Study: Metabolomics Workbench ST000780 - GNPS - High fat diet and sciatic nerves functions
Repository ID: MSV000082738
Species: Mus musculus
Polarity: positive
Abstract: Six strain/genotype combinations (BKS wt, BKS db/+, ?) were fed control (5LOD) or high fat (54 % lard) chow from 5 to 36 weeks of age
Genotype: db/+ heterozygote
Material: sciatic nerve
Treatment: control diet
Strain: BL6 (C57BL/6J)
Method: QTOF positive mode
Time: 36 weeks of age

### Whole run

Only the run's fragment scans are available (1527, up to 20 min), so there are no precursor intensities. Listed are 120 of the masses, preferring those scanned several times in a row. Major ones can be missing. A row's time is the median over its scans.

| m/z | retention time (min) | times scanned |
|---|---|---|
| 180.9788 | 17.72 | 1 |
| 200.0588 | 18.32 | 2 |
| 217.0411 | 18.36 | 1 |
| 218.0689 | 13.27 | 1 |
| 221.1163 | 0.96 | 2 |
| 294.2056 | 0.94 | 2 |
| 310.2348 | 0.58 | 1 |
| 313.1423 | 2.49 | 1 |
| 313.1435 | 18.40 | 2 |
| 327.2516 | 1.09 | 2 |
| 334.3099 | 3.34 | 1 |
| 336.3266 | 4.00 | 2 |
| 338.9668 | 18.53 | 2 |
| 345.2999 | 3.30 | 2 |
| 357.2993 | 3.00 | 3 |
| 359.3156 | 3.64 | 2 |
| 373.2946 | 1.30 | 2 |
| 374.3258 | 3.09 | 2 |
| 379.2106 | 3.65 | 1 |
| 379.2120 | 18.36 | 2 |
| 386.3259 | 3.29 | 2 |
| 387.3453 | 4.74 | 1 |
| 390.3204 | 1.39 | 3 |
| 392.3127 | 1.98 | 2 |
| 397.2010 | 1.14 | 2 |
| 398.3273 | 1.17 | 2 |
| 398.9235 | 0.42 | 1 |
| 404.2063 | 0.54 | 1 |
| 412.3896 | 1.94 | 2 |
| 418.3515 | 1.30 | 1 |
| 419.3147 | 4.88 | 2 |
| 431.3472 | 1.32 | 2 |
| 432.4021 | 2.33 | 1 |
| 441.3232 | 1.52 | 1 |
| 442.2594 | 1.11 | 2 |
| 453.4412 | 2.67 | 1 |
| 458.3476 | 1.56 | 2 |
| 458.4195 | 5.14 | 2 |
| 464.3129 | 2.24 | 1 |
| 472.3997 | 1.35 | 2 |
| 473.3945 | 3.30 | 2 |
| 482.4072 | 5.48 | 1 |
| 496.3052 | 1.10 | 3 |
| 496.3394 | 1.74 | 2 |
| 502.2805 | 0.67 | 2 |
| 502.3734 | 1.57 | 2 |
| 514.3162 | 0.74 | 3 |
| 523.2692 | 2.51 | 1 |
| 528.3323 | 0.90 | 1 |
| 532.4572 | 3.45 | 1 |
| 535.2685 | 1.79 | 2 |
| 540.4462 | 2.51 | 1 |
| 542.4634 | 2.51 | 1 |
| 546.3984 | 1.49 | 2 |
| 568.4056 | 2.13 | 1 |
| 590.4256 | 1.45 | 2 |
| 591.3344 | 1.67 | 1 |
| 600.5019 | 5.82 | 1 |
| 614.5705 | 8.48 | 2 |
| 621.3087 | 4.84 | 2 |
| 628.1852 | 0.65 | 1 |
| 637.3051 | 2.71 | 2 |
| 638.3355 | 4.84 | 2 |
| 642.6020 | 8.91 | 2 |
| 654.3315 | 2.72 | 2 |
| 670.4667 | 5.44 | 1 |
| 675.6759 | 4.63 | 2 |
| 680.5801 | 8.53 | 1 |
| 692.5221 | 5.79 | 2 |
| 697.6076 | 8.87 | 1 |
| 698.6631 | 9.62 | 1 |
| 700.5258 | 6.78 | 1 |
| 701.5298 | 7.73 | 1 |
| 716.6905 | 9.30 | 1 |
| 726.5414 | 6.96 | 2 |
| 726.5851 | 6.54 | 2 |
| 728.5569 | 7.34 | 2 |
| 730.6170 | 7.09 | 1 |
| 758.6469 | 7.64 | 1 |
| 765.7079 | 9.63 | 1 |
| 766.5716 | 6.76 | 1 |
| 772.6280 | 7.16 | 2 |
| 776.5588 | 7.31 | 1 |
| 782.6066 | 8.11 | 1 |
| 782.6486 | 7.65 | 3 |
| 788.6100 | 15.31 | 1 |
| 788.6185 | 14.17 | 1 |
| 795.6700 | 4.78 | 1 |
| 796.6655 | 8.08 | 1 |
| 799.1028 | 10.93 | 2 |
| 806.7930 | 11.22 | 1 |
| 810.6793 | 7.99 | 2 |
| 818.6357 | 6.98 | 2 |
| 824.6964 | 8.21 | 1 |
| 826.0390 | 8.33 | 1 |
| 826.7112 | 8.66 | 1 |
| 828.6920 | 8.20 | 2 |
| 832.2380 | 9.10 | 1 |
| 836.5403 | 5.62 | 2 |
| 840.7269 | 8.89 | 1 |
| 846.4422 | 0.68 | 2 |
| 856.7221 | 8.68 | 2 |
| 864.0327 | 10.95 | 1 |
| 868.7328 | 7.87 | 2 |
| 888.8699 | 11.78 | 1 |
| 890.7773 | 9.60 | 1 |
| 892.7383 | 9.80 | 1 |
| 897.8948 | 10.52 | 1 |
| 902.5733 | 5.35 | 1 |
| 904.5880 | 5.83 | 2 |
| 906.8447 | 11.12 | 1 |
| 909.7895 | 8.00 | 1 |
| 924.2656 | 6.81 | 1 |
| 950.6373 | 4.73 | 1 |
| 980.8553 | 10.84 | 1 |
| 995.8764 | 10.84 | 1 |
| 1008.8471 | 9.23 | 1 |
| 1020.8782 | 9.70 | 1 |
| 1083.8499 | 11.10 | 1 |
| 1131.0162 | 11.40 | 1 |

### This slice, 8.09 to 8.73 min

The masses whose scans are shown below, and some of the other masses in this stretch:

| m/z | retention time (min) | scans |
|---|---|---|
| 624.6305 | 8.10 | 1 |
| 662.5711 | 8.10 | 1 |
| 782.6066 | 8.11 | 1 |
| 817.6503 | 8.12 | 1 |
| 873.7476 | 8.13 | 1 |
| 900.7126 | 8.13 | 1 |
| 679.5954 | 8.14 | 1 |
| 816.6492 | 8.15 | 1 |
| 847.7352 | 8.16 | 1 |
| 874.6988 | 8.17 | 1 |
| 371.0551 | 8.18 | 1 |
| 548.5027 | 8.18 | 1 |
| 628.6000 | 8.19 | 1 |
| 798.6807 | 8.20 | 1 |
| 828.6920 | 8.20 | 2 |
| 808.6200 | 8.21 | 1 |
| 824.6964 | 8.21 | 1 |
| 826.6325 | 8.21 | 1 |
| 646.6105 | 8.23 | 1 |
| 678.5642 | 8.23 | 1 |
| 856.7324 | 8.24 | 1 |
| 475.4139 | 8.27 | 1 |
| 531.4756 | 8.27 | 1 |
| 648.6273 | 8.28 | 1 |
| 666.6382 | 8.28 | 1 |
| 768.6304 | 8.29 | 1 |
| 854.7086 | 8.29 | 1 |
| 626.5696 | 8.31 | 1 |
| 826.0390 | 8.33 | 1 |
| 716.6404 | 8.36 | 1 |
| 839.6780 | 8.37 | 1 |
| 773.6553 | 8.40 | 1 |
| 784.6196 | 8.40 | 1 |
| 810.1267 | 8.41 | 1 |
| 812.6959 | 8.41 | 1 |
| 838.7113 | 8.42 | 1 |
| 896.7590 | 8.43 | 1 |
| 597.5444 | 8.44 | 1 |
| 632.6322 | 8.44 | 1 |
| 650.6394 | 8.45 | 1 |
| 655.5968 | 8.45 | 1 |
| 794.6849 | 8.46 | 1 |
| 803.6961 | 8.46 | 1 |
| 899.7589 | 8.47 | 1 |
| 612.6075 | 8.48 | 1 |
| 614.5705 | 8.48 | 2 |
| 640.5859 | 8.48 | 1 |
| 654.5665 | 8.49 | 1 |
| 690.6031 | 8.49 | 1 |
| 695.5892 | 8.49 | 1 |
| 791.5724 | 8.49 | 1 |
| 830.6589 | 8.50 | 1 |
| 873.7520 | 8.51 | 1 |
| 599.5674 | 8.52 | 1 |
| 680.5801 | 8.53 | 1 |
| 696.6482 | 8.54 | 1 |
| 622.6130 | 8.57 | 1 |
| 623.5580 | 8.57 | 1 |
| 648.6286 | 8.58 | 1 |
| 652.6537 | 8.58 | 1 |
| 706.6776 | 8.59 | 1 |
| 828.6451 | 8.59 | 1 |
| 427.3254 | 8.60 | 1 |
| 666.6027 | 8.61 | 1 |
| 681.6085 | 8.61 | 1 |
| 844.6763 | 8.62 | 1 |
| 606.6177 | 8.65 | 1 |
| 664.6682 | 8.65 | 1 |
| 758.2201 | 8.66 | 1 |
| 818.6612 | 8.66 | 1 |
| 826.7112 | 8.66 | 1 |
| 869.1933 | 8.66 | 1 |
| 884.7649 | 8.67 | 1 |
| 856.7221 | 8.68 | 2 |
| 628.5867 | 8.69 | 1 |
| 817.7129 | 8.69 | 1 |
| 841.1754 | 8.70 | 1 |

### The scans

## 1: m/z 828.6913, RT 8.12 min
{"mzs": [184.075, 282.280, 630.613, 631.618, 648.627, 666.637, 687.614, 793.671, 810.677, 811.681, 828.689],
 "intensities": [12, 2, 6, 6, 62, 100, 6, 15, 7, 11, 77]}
Likely formula C48H93NO9 ([M+H]+, ion C48H94NO9+). Estimated probability 0.98. Likely class: Sphingolipids.
Fragment ions: 631.618 C46H79+ | 648.627 C42H82NO3+ loss of C6H12O6 | 666.637 C42H84NO4+ loss of C6H10O5 | 687.614 C41H83O7+ loss of C7H11NO2 | 828.689 C48H94NO9+ (precursor)

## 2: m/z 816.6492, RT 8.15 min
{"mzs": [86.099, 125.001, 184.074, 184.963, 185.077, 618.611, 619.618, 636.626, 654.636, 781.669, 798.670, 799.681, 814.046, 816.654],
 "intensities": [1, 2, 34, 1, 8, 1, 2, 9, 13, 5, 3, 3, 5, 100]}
PC 38:1, C46H90NO8P, [M+H]+; phosphatidylcholine by its class-specific fragments.
Fragment ions: 125.001 C2H6O4P+ | 184.074 C5H15NO4P+ | 619.618 C45H79+ | 816.654 C46H91NO8P+ (precursor)

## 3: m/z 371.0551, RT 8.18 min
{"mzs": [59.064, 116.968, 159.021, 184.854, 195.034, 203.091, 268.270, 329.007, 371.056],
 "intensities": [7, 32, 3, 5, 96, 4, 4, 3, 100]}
Likely metal adduct ion. Estimated probability 0.78.

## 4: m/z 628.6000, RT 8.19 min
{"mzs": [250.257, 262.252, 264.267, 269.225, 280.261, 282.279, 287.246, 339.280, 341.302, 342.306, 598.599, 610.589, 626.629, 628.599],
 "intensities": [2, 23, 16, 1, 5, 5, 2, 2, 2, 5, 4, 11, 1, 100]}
Composition C42H78NO2+; not identified further. A better scan would help confirm this. Estimated probability 0.97.
Fragment ions: 262.252 C18H32N+ | 264.267 C18H34N+ | 269.225 C20H29+ | 282.279 C18H36NO+ | 610.589 C42H76NO+ loss of H2O | 628.599 C42H78NO2+ (precursor)

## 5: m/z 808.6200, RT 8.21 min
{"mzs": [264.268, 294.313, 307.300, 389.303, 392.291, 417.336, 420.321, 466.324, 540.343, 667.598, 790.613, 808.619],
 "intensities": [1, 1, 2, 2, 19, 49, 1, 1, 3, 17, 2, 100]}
Likely formula C47H86NO7P ([M+H]+, ion C47H87NO7P+). Estimated probability 0.99.
Fragment ions: 392.291 C20H43NO4P+ | 417.336 C27H45O3+ | 540.343 C29H51NO6P+ | 790.613 C47H85NO6P+ loss of H2O | 808.619 C47H87NO7P+ (precursor)

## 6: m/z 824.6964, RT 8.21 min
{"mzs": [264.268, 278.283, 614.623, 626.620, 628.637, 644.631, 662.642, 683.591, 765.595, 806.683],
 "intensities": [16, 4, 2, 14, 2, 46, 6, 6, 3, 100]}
Lipid HexCer 43:2;O2 (C49H93NO8, [M+H]+); chains and positions are not fixed. Estimated probability 0.99.
Fragment ions: 264.268 C18H34N+ | 644.631 C43H82NO2+ loss of C6H12O6 | 662.642 C43H84NO3+ loss of C6H10O5 | 806.683 C49H92NO7+ loss of H2O

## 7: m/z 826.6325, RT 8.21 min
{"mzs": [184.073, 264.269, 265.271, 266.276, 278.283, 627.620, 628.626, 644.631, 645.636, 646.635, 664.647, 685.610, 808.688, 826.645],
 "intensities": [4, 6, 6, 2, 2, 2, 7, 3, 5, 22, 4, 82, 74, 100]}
Composition C47H89NO8P+; not identified further.

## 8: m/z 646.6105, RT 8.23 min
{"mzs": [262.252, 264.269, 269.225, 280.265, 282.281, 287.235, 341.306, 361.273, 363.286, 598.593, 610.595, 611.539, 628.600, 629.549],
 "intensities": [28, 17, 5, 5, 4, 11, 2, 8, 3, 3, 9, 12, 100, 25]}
Likely formula C42H79NO3 ([M+H]+, ion C42H80NO3+). Estimated probability 0.96. Likely class: Sphingolipids.
Fragment ions: 262.252 C18H32N+ | 264.269 C18H34N+ | 280.265 C18H34NO+ | 610.595 C42H76NO+ loss of 2 H2O | 628.600 C42H78NO2+ loss of H2O

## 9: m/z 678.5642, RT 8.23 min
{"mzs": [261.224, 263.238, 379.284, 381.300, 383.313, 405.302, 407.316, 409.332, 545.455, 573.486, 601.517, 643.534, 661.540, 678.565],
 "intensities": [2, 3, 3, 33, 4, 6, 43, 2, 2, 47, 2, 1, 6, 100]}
Level 3: TG 38:3 | C41H72O6 | [M+NH4]+.
Fragment ions: 263.238 C18H31O+ | 379.284 C23H39O4+ | 381.300 C23H41O4+ | 405.302 C25H41O4+ | 407.316 C25H43O4+ | 409.332 C25H45O4+ | 545.455 C35H61O4+ loss of C6H15NO2 | 573.486 C37H65O4+ loss of C4H11NO2 | 661.540 C41H73O6+ loss of NH3 | 678.565 C41H76NO6+ (precursor)

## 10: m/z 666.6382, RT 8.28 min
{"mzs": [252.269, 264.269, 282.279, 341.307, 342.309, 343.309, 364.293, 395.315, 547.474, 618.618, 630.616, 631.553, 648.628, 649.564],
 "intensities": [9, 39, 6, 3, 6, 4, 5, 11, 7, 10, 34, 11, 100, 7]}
Composition C42H84NO4+; not identified further. Estimated probability 1.00.
Fragment ions: 252.269 C17H34N+ | 264.269 C18H34N+ | 282.279 C18H36NO+ | 618.618 C41H80NO2+ loss of CH4O2 | 630.616 C42H80NO2+ loss of 2 H2O | 648.628 C42H82NO3+ loss of H2O

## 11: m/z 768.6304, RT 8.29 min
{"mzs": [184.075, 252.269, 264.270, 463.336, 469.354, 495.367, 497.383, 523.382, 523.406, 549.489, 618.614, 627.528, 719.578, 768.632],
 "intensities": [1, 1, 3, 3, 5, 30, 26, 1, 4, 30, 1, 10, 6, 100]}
Likely formula C45H82O8 ([M+NH4]+, ion C45H86NO8+). Estimated probability 0.88.
Structure candidates for C45H82O8 [M+NH4]+, most likely first: CCCCCCC=CCCCCCCCC(=O)OC(COC(=O)CCCCCCCCCCCCCCC)COC(=O)CCCCCCCC(=O)OC (in silico), p=0.06 | CCCCCCC=CCCCCCCCC(=O)OCC(COC(=O)CCCCCCCCCCCCCCC)OC(=O)CCCCCCCC(=O)OC (in silico), p=0.06 | other, p=0.88
Fragment ions: 184.075 C12H10NO+ | 252.269 C17H34N+ | 264.270 C18H34N+ | 469.354 C27H49O6+ | 495.367 C29H51O6+ | 497.383 C29H53O6+ | 549.489 C35H65O4+ | 719.578 C44H79O7+ | 768.632 C45H86NO8+ (precursor)

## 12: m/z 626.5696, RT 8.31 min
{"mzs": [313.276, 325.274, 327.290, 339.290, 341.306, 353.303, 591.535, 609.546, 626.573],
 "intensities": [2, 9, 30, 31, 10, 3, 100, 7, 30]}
Level 3: DG 17:0_18:1 | C38H72O5 | [M+NH4]+.
Fragment ions: 325.274 C20H37O3+ | 327.290 C20H39O3+ | 339.290 C21H39O3+ | 341.306 C21H41O3+ | 591.535 C38H71O4+ loss of H2O + NH3 | 609.546 C38H73O5+ loss of NH3 | 626.573 C38H76NO5+ (precursor)

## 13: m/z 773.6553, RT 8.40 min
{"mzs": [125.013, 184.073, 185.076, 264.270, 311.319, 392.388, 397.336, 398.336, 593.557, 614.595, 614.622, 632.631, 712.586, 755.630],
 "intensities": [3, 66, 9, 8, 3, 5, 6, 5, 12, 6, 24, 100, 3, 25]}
Composition C44H90N2O6P+; not identified further. Estimated probability 1.00. Likely class: Organic phosphoric acids and derivatives.
Fragment ions: 184.073 C5H15NO4P+ | 264.270 C18H34N+ | 392.388 C26H50NO+ | 614.622 C42H80NO+

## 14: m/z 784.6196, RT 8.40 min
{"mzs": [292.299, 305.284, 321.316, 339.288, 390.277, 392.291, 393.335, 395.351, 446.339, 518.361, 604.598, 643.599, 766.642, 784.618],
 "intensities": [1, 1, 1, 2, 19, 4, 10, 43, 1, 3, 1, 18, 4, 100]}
Likely formula C45H86NO7P ([M+H]+, ion C45H87NO7P+). Estimated probability 0.99.
Fragment ions: 339.288 C21H39O3+ | 390.277 C20H41NO4P+ | 392.291 C20H43NO4P+ | 393.335 C25H45O3+ | 395.351 C25H47O3+ | 518.361 C27H53NO6P+ | 784.618 C45H87NO7P+ (precursor)

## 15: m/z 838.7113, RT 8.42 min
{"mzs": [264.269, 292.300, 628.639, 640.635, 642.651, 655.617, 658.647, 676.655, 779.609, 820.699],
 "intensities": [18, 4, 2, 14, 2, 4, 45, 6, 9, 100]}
Likely formula C50H95NO8 ([M+H]+, ion C50H96NO8+). Estimated probability 0.99.
Fragment ions: 264.269 C18H34N+ | 658.647 C44H84NO2+ loss of C6H12O6 | 820.699 C50H94NO7+ loss of H2O

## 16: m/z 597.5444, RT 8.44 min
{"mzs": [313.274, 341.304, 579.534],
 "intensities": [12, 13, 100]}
Likely formula C37H72O5 ([M+H]+, ion C37H73O5+). Estimated probability 1.00.
Fragment ions: 313.274 C19H37O3+ | 341.304 C21H41O3+ | 579.534 C37H71O4+ loss of H2O

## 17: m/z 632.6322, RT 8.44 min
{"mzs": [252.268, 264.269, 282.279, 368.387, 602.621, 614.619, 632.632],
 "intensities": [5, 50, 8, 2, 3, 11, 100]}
Composition C42H82NO2+; not identified further. Estimated probability 1.00.
Fragment ions: 252.268 C17H34N+ | 264.269 C18H34N+ | 282.279 C18H36NO+ | 602.621 C41H80NO+ loss of CH2O | 632.632 C42H82NO2+ (precursor)

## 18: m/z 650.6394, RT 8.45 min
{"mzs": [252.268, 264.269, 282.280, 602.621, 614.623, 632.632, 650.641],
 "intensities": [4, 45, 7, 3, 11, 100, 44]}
Lipid: Cer 18:1;O2/24:0 (C42H83NO3, [M+H]+).
Fragment ions: 252.268 C17H34N+ | 264.269 C18H34N+ | 282.280 C18H36NO+ | 614.623 C42H80NO+ loss of 2 H2O | 632.632 C42H82NO2+ loss of H2O | 650.641 C42H84NO3+ (precursor)

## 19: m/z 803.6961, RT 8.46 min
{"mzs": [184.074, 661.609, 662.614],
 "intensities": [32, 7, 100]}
Likely the lipid SM 41:0;O2 (C46H95N2O6P, [M+H]+). A better scan would help confirm this. Estimated probability 0.84.
Fragment ions: 184.074 C5H15NO4P+

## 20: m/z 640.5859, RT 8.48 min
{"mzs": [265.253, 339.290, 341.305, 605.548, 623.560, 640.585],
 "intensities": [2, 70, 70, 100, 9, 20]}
diacylglycerol; DG 18:0_18:1; C39H74O5; [M+NH4]+.
Fragment ions: 339.290 C21H39O3+ | 341.305 C21H41O3+ | 605.548 C39H73O4+ loss of H2O + NH3 | 623.560 C39H75O5+ loss of NH3 | 640.585 C39H78NO5+ (precursor)

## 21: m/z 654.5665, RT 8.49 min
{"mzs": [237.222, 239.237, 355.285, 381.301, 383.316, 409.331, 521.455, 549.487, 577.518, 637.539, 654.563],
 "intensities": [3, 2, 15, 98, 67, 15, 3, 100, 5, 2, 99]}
Level 3: TG 36:1 | C39H72O6 | [M+NH4]+.
Fragment ions: 355.285 C21H39O4+ | 381.301 C23H41O4+ | 383.316 C23H43O4+ | 409.331 C25H45O4+ | 549.487 C35H65O4+ loss of C4H11NO2 | 577.518 C37H69O4+ loss of C2H7NO2 | 654.563 C39H76NO6+ (precursor)

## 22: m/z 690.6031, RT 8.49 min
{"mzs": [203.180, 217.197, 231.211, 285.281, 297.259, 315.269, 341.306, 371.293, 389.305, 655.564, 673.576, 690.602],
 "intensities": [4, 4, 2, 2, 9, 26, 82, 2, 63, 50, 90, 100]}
diacylglycerol; DG 18:0_22:4; C43H76O5; [M+NH4]+.
Fragment ions: 203.180 C15H23+ | 217.197 C16H25+ | 297.259 C22H33+ | 315.269 C22H35O+ | 341.306 C21H41O3+ | 389.305 C25H41O3+ | 655.564 C43H75O4+ loss of H2O + NH3 | 673.576 C43H77O5+ loss of NH3 | 690.602 C43H80NO5+ (precursor)

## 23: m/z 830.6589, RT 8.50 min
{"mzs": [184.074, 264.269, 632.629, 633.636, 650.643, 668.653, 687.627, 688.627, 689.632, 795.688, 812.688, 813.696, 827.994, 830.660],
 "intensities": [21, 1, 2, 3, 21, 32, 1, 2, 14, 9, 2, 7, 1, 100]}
Composition C47H93NO8P+; not identified further. Estimated probability 0.94. Likely class: Glycerophospholipids.
Fragment ions: 184.074 C5H15NO4P+ | 633.636 C46H81+ | 688.627 C44H82NO4+ | 830.660 C47H93NO8P+ (precursor)

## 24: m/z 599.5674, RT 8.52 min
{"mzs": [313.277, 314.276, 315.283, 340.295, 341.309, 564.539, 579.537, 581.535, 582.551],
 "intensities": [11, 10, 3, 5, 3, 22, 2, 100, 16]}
Candidate ion formulas, none certain: C36H75N2O4+ 0.12.

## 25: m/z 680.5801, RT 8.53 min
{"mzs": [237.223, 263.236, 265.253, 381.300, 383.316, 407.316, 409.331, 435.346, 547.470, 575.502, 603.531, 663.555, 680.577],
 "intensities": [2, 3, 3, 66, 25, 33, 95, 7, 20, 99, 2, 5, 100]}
[M+NH4]+ of TG 38:2, C41H74O6 (rule-based lipid annotation).
Fragment ions: 381.300 C23H41O4+ | 383.316 C23H43O4+ | 407.316 C25H43O4+ | 409.331 C25H45O4+ | 435.346 C27H47O4+ | 547.470 C35H63O4+ loss of C6H15NO2 | 575.502 C37H67O4+ loss of C4H11NO2 | 663.555 C41H75O6+ loss of NH3 | 680.577 C41H78NO6+ (precursor)

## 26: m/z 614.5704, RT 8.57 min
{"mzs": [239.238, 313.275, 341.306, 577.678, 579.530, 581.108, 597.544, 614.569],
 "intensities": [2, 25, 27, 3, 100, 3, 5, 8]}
Elutes with scan 16, and together they fit one molecule, C37H72O5, as [M+H]+ there and [M+NH4]+ here. diacylglycerol; DG 16:0_18:0; C37H72O5; [M+NH4]+.
Fragment ions: 313.275 C19H37O3+ | 341.306 C21H41O3+ | 597.544 C37H73O5+ loss of NH3 | 614.569 C37H76NO5+ (precursor)

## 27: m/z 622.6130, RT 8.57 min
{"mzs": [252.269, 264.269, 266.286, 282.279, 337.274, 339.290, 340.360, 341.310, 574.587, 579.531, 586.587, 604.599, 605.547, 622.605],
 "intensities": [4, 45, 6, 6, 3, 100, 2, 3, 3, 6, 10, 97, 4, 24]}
Cer 18:1;O2/22:0, C40H79NO3, [M+H]+; ceramide by its class-specific fragments.
Fragment ions: 252.269 C17H34N+ | 264.269 C18H34N+ | 266.286 C18H36N+ | 282.279 C18H36NO+ | 339.290 C21H39O3+ | 604.599 C40H78NO2+ loss of H2O

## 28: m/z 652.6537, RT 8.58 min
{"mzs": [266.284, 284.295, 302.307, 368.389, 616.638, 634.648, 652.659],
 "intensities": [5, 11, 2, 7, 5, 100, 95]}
Likely the lipid Cer 42:0;O2 (C42H85NO3, [M+H]+). Estimated probability 0.76.
Fragment ions: 266.284 C18H36N+ | 284.295 C18H38NO+ | 368.389 C24H50NO+ | 616.638 C42H82NO+ loss of 2 H2O | 634.648 C42H84NO2+ loss of H2O | 652.659 C42H86NO3+ (precursor)

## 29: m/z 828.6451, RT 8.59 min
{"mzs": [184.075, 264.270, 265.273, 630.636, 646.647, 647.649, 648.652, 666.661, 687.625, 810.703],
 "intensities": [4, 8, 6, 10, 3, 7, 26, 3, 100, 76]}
Fragments are those of a phosphatidylethanolamine. Mass fits PE 42:2, C47H90NO8P, as [M+H]+. Only the total of carbons and double bonds is known.
Fragment ions: 264.270 C18H34N+

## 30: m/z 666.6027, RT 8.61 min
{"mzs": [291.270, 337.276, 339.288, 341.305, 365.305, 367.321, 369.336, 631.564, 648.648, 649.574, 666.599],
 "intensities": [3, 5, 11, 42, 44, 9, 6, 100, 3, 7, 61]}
Fragments are those of a diacylglycerol. Mass fits DG 18:0_20:2, C41H76O5, as [M+NH4]+.
Fragment ions: 337.276 C21H37O3+ | 339.288 C21H39O3+ | 341.305 C21H41O3+ | 365.305 C23H41O3+ | 367.321 C23H43O3+ | 369.336 C23H45O3+ | 631.564 C41H75O4+ loss of H2O + NH3 | 649.574 C41H77O5+ loss of NH3 | 666.599 C41H80NO5+ (precursor)

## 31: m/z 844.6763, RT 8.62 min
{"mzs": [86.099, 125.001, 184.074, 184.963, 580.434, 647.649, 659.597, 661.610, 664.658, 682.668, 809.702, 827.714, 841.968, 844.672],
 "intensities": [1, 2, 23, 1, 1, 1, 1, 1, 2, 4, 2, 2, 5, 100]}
Lipid: PC 40:1 (C48H94NO8P, [M+H]+). Sum composition; the individual chains are not resolved.
Fragment ions: 125.001 C2H6O4P+ | 184.074 C5H15NO4P+ | 580.434 C30H63NO7P+ | 844.672 C48H95NO8P+ (precursor)

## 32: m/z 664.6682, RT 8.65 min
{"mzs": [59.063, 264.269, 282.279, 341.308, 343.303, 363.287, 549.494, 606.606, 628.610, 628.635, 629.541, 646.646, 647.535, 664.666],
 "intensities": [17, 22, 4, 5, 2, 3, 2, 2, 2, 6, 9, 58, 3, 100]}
Candidate ion formulas, none certain: C47H86N+ 0.16.

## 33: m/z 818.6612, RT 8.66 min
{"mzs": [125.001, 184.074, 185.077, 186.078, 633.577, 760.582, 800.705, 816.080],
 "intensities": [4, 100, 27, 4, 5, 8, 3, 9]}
phosphatidylcholine; PC 38:0; C46H92NO8P; [M+H]+.
Fragment ions: 125.001 C2H6O4P+ | 184.074 C5H15NO4P+ | 760.582 C42H83NO8P+ loss of C4H10

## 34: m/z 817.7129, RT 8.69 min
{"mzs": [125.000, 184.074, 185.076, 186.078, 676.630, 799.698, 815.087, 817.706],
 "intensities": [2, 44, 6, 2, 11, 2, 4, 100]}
Lipid: SM 42:0;O2 (C47H97N2O6P, [M+H]+). Only the total of carbons and double bonds is known.
Fragment ions: 125.000 C2H6O4P+ | 184.074 C5H15NO4P+

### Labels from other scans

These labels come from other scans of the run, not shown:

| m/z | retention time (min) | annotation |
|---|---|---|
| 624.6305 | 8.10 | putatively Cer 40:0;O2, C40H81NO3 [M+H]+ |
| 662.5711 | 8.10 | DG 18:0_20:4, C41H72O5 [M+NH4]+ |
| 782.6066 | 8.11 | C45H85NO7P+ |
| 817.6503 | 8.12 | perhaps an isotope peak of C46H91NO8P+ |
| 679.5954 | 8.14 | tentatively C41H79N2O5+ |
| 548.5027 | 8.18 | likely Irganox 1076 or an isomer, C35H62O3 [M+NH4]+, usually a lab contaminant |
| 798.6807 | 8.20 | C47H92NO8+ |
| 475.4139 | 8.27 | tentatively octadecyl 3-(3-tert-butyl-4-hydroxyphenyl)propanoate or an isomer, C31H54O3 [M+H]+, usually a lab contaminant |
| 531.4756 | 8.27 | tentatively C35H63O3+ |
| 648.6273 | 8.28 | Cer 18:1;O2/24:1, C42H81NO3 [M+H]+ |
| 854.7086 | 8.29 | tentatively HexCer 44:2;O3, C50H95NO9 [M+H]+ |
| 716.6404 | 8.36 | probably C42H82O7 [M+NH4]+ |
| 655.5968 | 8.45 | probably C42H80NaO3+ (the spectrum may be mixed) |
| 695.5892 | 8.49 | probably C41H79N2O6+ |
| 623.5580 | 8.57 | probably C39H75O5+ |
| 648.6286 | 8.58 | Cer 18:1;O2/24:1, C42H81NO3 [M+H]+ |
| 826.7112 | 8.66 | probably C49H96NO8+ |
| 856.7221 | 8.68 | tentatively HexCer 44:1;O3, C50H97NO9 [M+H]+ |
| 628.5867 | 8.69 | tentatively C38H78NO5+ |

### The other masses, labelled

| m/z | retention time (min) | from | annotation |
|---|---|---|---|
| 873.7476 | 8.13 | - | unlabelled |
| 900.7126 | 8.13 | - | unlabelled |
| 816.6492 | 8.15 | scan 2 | PC 38:1, C46H90NO8P [M+H]+ |
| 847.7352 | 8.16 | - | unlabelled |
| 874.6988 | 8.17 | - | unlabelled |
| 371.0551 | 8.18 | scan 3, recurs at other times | probably a metal adduct ion (perhaps background, or a peak's tail) |
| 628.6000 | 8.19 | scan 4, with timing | probably [M+H-H2O]+ of the molecule that gives 646.6105 (C42H79NO3) |
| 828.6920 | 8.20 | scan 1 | probably C48H93NO9 [M+H]+ |
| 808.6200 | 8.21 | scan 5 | probably C47H86NO7P [M+H]+ |
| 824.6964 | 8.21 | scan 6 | HexCer 43:2;O2, C49H93NO8 [M+H]+ |
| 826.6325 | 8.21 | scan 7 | probably C47H89NO8P+ |
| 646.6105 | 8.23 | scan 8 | probably C42H79NO3 [M+H]+ |
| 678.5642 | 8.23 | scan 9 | TG 38:3, C41H72O6 [M+NH4]+ |
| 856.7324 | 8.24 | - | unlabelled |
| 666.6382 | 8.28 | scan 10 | C42H84NO4+ |
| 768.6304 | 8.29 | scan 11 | probably C45H82O8 [M+NH4]+ |
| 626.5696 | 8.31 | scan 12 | DG 17:0_18:1, C38H72O5 [M+NH4]+ |
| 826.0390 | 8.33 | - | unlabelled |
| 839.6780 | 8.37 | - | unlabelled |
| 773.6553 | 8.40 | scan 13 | C44H90N2O6P+ |
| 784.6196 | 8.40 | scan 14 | probably C45H86NO7P [M+H]+ |
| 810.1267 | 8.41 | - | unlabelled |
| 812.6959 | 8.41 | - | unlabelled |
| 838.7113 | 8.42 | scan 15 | probably C50H95NO8 [M+H]+ |
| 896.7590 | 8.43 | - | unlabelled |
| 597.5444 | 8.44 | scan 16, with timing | probably [M+H]+ of the molecule that gives 614.5705 (DG 16:0_18:0) |
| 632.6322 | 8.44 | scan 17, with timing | probably [M+H-H2O]+ of the molecule that gives 650.6394 (Cer 18:1;O2/24:0) |
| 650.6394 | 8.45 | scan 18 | Cer 18:1;O2/24:0, C42H83NO3 [M+H]+ |
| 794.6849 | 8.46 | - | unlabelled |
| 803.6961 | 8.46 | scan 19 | likely SM 41:0;O2, C46H95N2O6P [M+H]+ |
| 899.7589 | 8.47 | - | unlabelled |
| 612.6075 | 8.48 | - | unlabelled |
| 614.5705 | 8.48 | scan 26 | DG 16:0_18:0, C37H72O5 [M+NH4]+ |
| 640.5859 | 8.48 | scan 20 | DG 18:0_18:1, C39H74O5 [M+NH4]+ |
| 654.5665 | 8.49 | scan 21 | TG 36:1, C39H72O6 [M+NH4]+ |
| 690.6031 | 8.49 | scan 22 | DG 18:0_22:4, C43H76O5 [M+NH4]+ |
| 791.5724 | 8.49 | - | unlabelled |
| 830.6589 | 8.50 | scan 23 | C47H93NO8P+ |
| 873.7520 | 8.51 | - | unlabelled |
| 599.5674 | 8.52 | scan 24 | unlabelled |
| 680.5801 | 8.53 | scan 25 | TG 38:2, C41H74O6 [M+NH4]+ |
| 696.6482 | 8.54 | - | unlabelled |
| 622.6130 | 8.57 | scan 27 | Cer 18:1;O2/22:0, C40H79NO3 [M+H]+ |
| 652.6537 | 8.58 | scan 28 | likely Cer 42:0;O2, C42H85NO3 [M+H]+ |
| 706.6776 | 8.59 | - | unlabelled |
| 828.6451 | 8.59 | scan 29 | PE 42:2, C47H90NO8P [M+H]+ |
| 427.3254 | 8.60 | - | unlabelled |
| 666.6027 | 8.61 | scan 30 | DG 18:0_20:2, C41H76O5 [M+NH4]+ |
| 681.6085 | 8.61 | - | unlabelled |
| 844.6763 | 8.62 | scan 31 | PC 40:1, C48H94NO8P [M+H]+ |
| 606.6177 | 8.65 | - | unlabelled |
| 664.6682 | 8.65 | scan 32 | unlabelled |
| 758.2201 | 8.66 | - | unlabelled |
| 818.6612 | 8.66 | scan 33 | PC 38:0, C46H92NO8P [M+H]+ |
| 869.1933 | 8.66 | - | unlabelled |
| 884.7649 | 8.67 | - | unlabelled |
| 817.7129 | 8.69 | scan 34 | SM 42:0;O2, C47H97N2O6P [M+H]+ |
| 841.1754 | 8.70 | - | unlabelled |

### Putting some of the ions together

- At 8.23 min, 2 masses probably come from one molecule, C42H79NO3: 646.6105 [M+H]+ and 628.6000 [M+H-H2O]+.
- At 8.45 min, 2 masses probably come from one molecule, Cer 18:1;O2/24:0 (C42H83NO3): 650.6394 [M+H]+ and 632.6322 [M+H-H2O]+.
- At 8.48 min, 2 masses probably come from one molecule, DG 16:0_18:0 (C37H72O5): 614.5705 [M+NH4]+ and 597.5444 [M+H]+.